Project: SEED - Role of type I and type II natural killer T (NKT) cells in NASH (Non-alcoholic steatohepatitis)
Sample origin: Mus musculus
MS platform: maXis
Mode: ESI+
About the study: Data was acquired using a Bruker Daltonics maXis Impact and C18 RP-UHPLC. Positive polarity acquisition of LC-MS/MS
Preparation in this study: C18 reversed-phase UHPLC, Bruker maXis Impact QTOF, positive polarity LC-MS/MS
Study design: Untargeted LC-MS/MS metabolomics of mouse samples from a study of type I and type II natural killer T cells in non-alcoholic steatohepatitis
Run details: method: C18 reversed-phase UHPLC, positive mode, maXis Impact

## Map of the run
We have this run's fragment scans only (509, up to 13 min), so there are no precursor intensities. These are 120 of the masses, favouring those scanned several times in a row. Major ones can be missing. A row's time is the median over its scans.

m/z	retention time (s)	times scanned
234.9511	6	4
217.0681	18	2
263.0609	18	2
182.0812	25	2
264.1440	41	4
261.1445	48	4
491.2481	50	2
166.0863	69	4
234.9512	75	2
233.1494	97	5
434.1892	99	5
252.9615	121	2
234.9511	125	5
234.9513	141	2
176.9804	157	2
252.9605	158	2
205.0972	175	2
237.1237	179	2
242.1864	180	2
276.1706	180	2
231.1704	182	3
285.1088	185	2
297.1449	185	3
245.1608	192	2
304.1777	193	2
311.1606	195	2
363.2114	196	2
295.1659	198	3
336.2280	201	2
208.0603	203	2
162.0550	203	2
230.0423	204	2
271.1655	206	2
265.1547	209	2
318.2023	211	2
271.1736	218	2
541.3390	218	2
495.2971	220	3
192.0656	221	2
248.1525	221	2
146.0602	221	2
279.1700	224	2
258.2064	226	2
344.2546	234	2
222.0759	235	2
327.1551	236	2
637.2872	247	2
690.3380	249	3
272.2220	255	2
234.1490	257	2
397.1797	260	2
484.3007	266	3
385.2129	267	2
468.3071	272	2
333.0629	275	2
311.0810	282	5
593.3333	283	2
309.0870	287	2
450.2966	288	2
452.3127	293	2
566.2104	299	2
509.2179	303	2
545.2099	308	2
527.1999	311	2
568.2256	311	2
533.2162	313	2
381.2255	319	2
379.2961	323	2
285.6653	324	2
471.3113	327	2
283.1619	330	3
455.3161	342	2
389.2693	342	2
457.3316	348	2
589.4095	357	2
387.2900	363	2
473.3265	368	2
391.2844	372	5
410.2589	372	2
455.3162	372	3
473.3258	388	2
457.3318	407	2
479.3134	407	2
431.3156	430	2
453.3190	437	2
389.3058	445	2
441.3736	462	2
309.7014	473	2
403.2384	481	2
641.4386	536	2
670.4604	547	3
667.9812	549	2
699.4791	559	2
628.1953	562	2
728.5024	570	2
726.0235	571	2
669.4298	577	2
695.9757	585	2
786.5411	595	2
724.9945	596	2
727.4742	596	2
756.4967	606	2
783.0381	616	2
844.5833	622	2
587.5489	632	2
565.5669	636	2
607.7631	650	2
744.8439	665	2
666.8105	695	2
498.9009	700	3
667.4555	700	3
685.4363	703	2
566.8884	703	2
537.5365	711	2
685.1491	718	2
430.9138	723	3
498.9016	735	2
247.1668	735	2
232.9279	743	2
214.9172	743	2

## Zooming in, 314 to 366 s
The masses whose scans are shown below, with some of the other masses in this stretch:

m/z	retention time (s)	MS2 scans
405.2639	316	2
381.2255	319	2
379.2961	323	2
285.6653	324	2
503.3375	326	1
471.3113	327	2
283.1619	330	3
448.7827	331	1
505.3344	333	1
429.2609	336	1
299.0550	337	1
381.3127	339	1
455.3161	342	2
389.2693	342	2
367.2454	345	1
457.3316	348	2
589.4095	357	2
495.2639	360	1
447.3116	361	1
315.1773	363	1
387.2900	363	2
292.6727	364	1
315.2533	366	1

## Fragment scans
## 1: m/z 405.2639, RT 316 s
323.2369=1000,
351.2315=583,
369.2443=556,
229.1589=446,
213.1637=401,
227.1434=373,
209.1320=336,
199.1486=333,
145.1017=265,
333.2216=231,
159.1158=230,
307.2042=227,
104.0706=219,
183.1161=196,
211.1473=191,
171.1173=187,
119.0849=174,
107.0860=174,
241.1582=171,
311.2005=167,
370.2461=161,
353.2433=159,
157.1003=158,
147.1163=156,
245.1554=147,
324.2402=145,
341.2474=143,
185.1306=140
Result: Likely formula C24H36O5 ([M+H]+, ion C24H37O5+). Class: Steroids and steroid derivatives.
Structure candidates for C24H36O5 [M+H]+, most likely first: 7beta-hydroxy-3,12-dioxo-5beta-cholan-24-oate, CC(CCC(=O)O)C1CCC2C3C(O)CC4CC(=O)CCC4(C)C3CC(=O)C12C, p=10%; other, p=90%
Peaks: 369.2443 C24H33O3+; 351.2315 C24H31O2+; 341.2474 C23H33O2+; 333.2216 C24H29O+; 323.2369 C23H31O+; 311.2005 C21H27O2+; 241.1582 C17H21O+; 229.1589 C16H21O+; 227.1434 C16H19O+; 213.1637 C16H21+; 209.1320 C16H17+; 199.1486 C15H19+; 183.1161 C14H15+; 171.1173 C13H15+; 147.1163 C11H15+; 145.1017 C11H13+; 119.0849 C9H11+; 107.0860 C8H11+

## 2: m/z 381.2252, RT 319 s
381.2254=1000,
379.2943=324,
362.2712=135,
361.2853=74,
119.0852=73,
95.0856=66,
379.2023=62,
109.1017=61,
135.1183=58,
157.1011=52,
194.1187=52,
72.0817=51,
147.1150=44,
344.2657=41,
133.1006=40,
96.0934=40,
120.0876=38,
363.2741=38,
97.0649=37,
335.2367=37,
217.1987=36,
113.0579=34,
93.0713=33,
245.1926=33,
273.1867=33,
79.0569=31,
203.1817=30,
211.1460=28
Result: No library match. No formula scored well. Small ions: 157.1011 C12H13+, 119.0852 C9H11+, 109.1017 C8H13+, 97.0649 C6H9O+, 95.0856 C7H11+.

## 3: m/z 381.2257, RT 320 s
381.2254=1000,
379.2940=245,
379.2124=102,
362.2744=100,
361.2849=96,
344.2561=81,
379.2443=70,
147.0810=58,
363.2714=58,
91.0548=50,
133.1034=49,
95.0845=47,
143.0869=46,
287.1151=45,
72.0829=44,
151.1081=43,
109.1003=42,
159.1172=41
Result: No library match. No formula scored well. Small ions: 159.1172 C12H15+, 151.1081 C5H15N2O3+, 91.0548 C7H7+. Often a marker: 91.0548 (benzyl or tropylium); isomers are possible.

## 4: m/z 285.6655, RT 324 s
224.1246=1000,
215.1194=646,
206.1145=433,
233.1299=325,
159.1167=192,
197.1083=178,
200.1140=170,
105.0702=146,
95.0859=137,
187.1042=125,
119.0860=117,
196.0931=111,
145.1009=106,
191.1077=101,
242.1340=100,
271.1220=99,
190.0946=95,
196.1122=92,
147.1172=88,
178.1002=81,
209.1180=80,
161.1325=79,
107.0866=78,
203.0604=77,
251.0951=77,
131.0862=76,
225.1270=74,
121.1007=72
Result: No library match. No formula scored well.

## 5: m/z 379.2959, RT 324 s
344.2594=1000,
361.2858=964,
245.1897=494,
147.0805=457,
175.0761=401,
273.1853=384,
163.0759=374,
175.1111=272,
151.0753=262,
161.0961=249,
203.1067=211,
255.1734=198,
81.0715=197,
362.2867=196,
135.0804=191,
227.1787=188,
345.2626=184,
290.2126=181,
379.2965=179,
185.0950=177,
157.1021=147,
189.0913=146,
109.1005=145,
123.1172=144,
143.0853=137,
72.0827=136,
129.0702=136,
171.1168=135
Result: Likely formula C22H38N2O3 ([M+H]+, ion C22H39N2O3+).
Peaks: 379.2965 precursor; 361.2858 C22H37N2O2+; 344.2594 C22H34NO2+; 290.2126 C18H28NO2+; 245.1897 C17H25O+; 203.1067 C13H15O2+; 189.0913 C12H13O2+; 175.1111 C12H15O+; 175.0761 C11H11O2+; 171.1168 C13H15+; 163.0759 C10H11O2+; 161.0961 C11H13O+; 157.1021 C12H13+; 151.0753 C9H11O2+; 147.0805 C10H11O+; 143.0853 C11H11+; 135.0804 C9H11O+; 129.0702 C10H9+; 123.1172 C9H15+; 109.1005 C8H13+

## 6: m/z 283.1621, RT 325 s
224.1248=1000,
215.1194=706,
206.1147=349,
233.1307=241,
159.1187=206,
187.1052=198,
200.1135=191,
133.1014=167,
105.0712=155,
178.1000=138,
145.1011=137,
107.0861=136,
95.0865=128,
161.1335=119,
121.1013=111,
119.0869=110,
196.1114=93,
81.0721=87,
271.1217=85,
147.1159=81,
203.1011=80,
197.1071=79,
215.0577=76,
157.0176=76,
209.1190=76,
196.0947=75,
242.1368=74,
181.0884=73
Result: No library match. No formula scored well.

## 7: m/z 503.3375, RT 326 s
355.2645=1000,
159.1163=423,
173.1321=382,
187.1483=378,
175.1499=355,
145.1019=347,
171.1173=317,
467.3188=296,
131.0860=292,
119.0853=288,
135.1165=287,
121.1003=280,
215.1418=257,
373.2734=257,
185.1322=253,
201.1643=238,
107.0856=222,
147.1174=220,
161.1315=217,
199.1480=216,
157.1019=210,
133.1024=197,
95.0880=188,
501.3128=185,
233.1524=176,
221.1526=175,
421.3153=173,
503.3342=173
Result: Ion formula C30H47O6+; adduct and structure open.
Peaks: 503.3342 precursor; 373.2734 C24H37O3+; 355.2645 C24H35O2+; 201.1643 C15H21+; 199.1480 C15H19+; 187.1483 C14H19+; 185.1322 C14H17+; 173.1321 C13H17+; 171.1173 C13H15+; 159.1163 C12H15+; 157.1019 C12H13+; 147.1174 C11H15+; 145.1019 C11H13+; 135.1165 C10H15+; 131.0860 C10H11+; 119.0853 C9H11+; 107.0856 C8H11+

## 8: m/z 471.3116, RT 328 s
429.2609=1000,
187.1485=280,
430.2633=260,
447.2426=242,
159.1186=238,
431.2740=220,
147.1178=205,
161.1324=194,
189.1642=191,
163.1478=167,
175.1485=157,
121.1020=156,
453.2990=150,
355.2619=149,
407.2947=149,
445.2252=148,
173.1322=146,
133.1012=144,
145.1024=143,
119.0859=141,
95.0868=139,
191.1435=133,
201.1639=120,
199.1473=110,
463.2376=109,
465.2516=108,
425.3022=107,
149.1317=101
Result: Ion formula C29H43O5+; adduct and structure open.

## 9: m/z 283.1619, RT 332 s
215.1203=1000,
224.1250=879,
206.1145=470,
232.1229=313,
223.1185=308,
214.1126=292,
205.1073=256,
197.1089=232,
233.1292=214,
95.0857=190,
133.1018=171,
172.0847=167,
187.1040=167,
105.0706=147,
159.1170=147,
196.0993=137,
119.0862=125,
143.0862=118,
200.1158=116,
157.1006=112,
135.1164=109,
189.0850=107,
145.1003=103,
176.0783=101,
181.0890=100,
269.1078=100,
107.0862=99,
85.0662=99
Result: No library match. No formula scored well. Small ions: 95.0857 C7H11+.

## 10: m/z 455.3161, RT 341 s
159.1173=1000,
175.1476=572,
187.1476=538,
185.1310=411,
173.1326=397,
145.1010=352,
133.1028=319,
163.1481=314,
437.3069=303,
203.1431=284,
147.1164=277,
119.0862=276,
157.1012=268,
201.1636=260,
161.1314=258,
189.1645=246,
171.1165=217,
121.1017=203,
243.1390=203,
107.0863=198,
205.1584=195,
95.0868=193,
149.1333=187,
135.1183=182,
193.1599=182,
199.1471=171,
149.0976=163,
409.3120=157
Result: Ion formula C29H43O4+; adduct and structure open.
Peaks: 437.3069 C29H41O3+; 409.3120 C28H41O2+; 243.1390 C16H19O2+; 205.1584 C14H21O+; 203.1431 C14H19O+; 201.1636 C15H21+; 193.1599 C13H21O+; 189.1645 C14H21+; 187.1476 C14H19+; 175.1476 C13H19+; 173.1326 C13H17+; 171.1165 C13H15+; 163.1481 C12H19+; 159.1173 C12H15+; 157.1012 C12H13+; 149.1333 C11H17+; 147.1164 C11H15+; 145.1010 C11H13+; 121.1017 C9H13+; 119.0862 C9H11+; 107.0863 C8H11+

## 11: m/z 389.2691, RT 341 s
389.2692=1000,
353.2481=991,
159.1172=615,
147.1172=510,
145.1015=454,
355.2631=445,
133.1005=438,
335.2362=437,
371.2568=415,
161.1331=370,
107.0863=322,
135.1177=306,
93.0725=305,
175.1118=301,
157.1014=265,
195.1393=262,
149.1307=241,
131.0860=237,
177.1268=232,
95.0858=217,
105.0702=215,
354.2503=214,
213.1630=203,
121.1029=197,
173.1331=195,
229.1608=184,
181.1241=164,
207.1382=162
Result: Ion formula C24H37O4+; adduct and structure open. Class: Steroids and steroid derivatives.
Structure candidates, most likely first: 3,12-Diketocholanic acid, CC(CCC(=O)O)C1CCC2C3CCC4CC(=O)CCC4(C)C3CC(=O)C12C as [M+H]+, p=27%; CC(CCC(=O)O)C1CCC2C3C(=O)C(O)C4CC(O)CCC4(C)C3CCC12C as [M+H-H2O]+, p=6%; 7-Ketodeoxycholic acid, CC(CCC(=O)O)C1CCC2C3C(=O)CC4CC(O)CCC4(C)C3CC(O)C12C as [M+H-H2O]+, p=4%; 3,7-Diketocholanic acid, CC(CCC(=O)O)C1CCC2C3C(=O)CC4CC(=O)CCC4(C)C3CCC12C as [M+H]+, p=3%; CC(CCC(=O)O)C1CCC2C3C(=O)CC4CC(O)CCC4(C)C3C(O)CC12C as [M+H-H2O]+, p=3%; other, p=57%
Peaks: 389.2692 precursor; 353.2481 C24H33O2+; 335.2362 C24H31O+; 207.1382 C13H19O2+; 177.1268 C12H17O+; 175.1118 C12H15O+; 173.1331 C13H17+; 161.1331 C12H17+; 159.1172 C12H15+; 157.1014 C12H13+; 147.1172 C11H15+; 145.1015 C11H13+; 135.1177 C10H15+; 133.1005 C10H13+; 131.0860 C10H11+; 107.0863 C8H11+; 105.0702 C8H9+; 95.0858 C7H11+

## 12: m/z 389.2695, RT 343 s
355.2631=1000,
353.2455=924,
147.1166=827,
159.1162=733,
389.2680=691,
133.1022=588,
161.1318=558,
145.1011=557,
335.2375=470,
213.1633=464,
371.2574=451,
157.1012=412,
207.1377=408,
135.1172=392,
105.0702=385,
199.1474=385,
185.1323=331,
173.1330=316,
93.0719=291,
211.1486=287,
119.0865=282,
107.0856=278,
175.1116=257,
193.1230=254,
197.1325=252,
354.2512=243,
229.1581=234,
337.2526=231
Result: Ion formula C24H37O4+; adduct and structure open. Class: Steroids and steroid derivatives.
Structure candidates for C24H36O4 [M+H]+, most likely first: 3,7-Diketocholanic acid, CC(CCC(=O)O)C1CCC2C3C(=O)CC4CC(=O)CCC4(C)C3CCC12C, p=7%; 3,6-Diketocholanic acid, CC(CCC(=O)O)C1CCC2C3CC(=O)C4CC(=O)CCC4(C)C3CCC12C, p=4%; other, p=89%
Peaks: 389.2680 precursor; 371.2574 C24H35O3+; 335.2375 C24H31O+; 229.1581 C16H21O+; 213.1633 C16H21+; 211.1486 C16H19+; 207.1377 C13H19O2+; 197.1325 C15H17+; 193.1230 C12H17O2+; 185.1323 C14H17+; 175.1116 C12H15O+; 173.1330 C13H17+; 161.1318 C12H17+; 159.1162 C12H15+; 157.1012 C12H13+; 147.1166 C11H15+; 145.1011 C11H13+; 135.1172 C10H15+; 133.1022 C10H13+; 119.0865 C9H11+; 107.0856 C8H11+; 105.0702 C8H9+

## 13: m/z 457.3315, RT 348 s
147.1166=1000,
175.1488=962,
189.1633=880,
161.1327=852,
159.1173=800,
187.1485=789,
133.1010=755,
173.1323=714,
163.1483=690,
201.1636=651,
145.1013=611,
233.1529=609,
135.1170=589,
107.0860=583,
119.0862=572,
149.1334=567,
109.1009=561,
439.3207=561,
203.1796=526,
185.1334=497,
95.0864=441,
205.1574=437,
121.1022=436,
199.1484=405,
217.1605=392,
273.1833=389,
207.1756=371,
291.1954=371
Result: Likely formula C29H44O4 ([M+H]+, ion C29H45O4+).
Structure candidates for C29H44O4 [M+H]+, most likely first: 30-Norhederagenin, C=C1CCC2(C(=O)O)CCC3(C)C(=CCC4C5(C)CCC(O)C(C)(CO)C5CCC43C)C2C1, p=17%; other, p=83%
Peaks: 439.3207 C29H43O3+; 291.1954 C18H27O3+; 207.1756 C14H23O+; 203.1796 C15H23+; 201.1636 C15H21+; 199.1484 C15H19+; 189.1633 C14H21+; 187.1485 C14H19+; 185.1334 C14H17+; 175.1488 C13H19+; 173.1323 C13H17+; 163.1483 C12H19+; 161.1327 C12H17+; 159.1173 C12H15+; 149.1334 C11H17+; 147.1166 C11H15+; 145.1013 C11H13+; 135.1170 C10H15+; 133.1010 C10H13+; 121.1022 C9H13+; 119.0862 C9H11+; 109.1009 C8H13+; 107.0860 C8H11+; 95.0864 C7H11+

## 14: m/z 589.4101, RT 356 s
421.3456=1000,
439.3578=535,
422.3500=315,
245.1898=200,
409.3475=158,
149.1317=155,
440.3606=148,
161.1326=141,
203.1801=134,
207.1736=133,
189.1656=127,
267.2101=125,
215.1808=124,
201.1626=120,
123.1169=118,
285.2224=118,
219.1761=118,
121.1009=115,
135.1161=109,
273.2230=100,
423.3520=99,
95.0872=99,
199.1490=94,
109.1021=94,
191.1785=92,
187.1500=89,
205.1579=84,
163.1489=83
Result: Likely formula C35H56O7 ([M+H]+, ion C35H57O7+).
Peaks: 439.3578 C30H47O2+; 421.3456 C30H45O+; 409.3475 C29H45O+; 285.2224 C20H29O+; 267.2101 C20H27+; 245.1898 C17H25O+; 203.1801 C15H23+; 199.1490 C15H19+; 163.1489 C12H19+; 161.1326 C12H17+; 149.1317 C11H17+; 135.1161 C10H15+; 123.1169 C9H15+; 121.1009 C9H13+; 109.1021 C8H13+

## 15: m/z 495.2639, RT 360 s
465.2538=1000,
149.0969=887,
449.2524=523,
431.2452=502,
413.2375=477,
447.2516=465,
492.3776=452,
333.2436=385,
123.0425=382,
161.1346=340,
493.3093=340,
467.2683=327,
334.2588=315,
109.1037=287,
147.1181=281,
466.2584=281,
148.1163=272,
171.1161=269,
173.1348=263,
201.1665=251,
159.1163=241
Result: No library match. No formula scored well. Neutral losses: CO to 467.2683, CH2O to 465.2538. Small ions: 149.0969 C10H13O+.

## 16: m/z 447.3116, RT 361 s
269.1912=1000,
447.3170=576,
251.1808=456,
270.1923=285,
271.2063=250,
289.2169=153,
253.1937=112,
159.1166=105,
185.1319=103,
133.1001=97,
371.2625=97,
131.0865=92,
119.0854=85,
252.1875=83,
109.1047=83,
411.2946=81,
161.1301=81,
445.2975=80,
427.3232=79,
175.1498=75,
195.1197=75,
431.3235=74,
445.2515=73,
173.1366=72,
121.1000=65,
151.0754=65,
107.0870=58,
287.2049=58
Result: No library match. No formula scored well. Small ions: 159.1166 C12H15+, 119.0854 C9H11+.

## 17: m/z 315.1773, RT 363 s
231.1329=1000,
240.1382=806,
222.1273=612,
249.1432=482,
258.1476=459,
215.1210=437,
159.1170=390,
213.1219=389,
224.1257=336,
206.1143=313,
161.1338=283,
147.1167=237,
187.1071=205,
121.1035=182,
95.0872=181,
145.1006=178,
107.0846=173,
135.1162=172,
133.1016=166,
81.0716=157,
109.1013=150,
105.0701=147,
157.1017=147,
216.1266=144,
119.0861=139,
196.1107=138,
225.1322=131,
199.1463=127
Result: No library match. No formula scored well. Small ions: 159.1170 C12H15+, 157.1017 C12H13+, 147.1167 C11H15+, 133.1016 C10H13+, 119.0861 C9H11+, 109.1013 C8H13+, 105.0701 C8H9+.

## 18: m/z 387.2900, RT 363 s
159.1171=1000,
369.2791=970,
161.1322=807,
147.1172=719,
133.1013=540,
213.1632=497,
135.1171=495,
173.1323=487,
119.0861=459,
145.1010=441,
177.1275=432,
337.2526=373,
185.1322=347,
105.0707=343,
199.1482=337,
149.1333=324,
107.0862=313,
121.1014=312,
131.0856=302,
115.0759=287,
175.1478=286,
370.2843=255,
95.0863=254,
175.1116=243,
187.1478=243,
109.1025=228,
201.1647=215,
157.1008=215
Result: [M+H-2H2O]+ of C25H42O5; probably COC(=O)CCC(C)C1CCC2C3C(O)C(O)C4CC(O)CCC4(C)C3CCC12C or a near isomer. Class: Steroids and steroid derivatives.
Structure candidates, most likely first: COC(=O)CCC(C)C1CCC2C3C(O)C(O)C4CC(O)CCC4(C)C3CCC12C as [M+H-2H2O]+, p=23%; COC(=O)CCC(C)C1CCC2C3C(O)CC4(O)CC(O)CCC4(C)C3CCC12C as [M+H-2H2O]+, p=8%; COC(=O)CCC(C)C1CCC2C3CC(=O)C4CC(O)CCC4(C)C3CCC12C as [M+H-H2O]+, p=4%; other, p=65%
Peaks: 369.2791 C25H37O2+; 337.2526 C24H33O+; 213.1632 C16H21+; 201.1647 C15H21+; 199.1482 C15H19+; 187.1478 C14H19+; 185.1322 C14H17+; 177.1275 C12H17O+; 175.1478 C13H19+; 175.1116 C12H15O+; 173.1323 C13H17+; 161.1322 C12H17+; 159.1171 C12H15+; 157.1008 C12H13+; 149.1333 C11H17+; 147.1172 C11H15+; 145.1010 C11H13+; 135.1171 C10H15+; 133.1013 C10H13+; 131.0856 C10H11+; 121.1014 C9H13+; 119.0861 C9H11+; 115.0759 C6H11O2+; 107.0862 C8H11+; 105.0707 C8H9+; 95.0863 C7H11+

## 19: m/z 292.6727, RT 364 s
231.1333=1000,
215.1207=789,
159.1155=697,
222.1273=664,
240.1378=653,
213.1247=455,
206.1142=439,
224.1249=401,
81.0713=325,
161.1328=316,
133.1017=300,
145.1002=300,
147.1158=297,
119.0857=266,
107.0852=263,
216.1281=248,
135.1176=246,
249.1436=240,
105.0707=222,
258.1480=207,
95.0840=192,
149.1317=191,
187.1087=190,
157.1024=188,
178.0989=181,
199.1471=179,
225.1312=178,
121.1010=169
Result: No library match. No formula scored well.

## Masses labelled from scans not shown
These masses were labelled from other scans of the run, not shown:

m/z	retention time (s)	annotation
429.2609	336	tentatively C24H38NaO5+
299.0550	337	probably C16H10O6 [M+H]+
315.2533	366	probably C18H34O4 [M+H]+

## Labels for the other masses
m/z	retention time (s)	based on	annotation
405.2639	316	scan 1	probably C24H36O5 [M+H]+
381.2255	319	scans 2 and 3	not assigned
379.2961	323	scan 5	probably C22H38N2O3 [M+H]+
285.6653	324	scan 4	not assigned
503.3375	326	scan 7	C30H47O6+
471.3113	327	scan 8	probably C29H43O5+
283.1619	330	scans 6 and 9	not assigned
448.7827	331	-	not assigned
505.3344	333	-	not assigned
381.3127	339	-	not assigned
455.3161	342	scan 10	C29H43O4+
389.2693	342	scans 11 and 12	C24H37O4+
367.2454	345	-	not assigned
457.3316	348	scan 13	probably C29H44O4 [M+H]+
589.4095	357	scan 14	probably C35H56O7 [M+H]+
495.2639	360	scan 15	not assigned
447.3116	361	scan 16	not assigned
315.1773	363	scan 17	not assigned
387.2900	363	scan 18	likely COC(=O)CCC(C)C1CCC2C3C(O)C(O)C4CC(O)CCC4(C)C3CCC12C or an isomer, C25H42O5 [M+H-2H2O]+
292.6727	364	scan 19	not assigned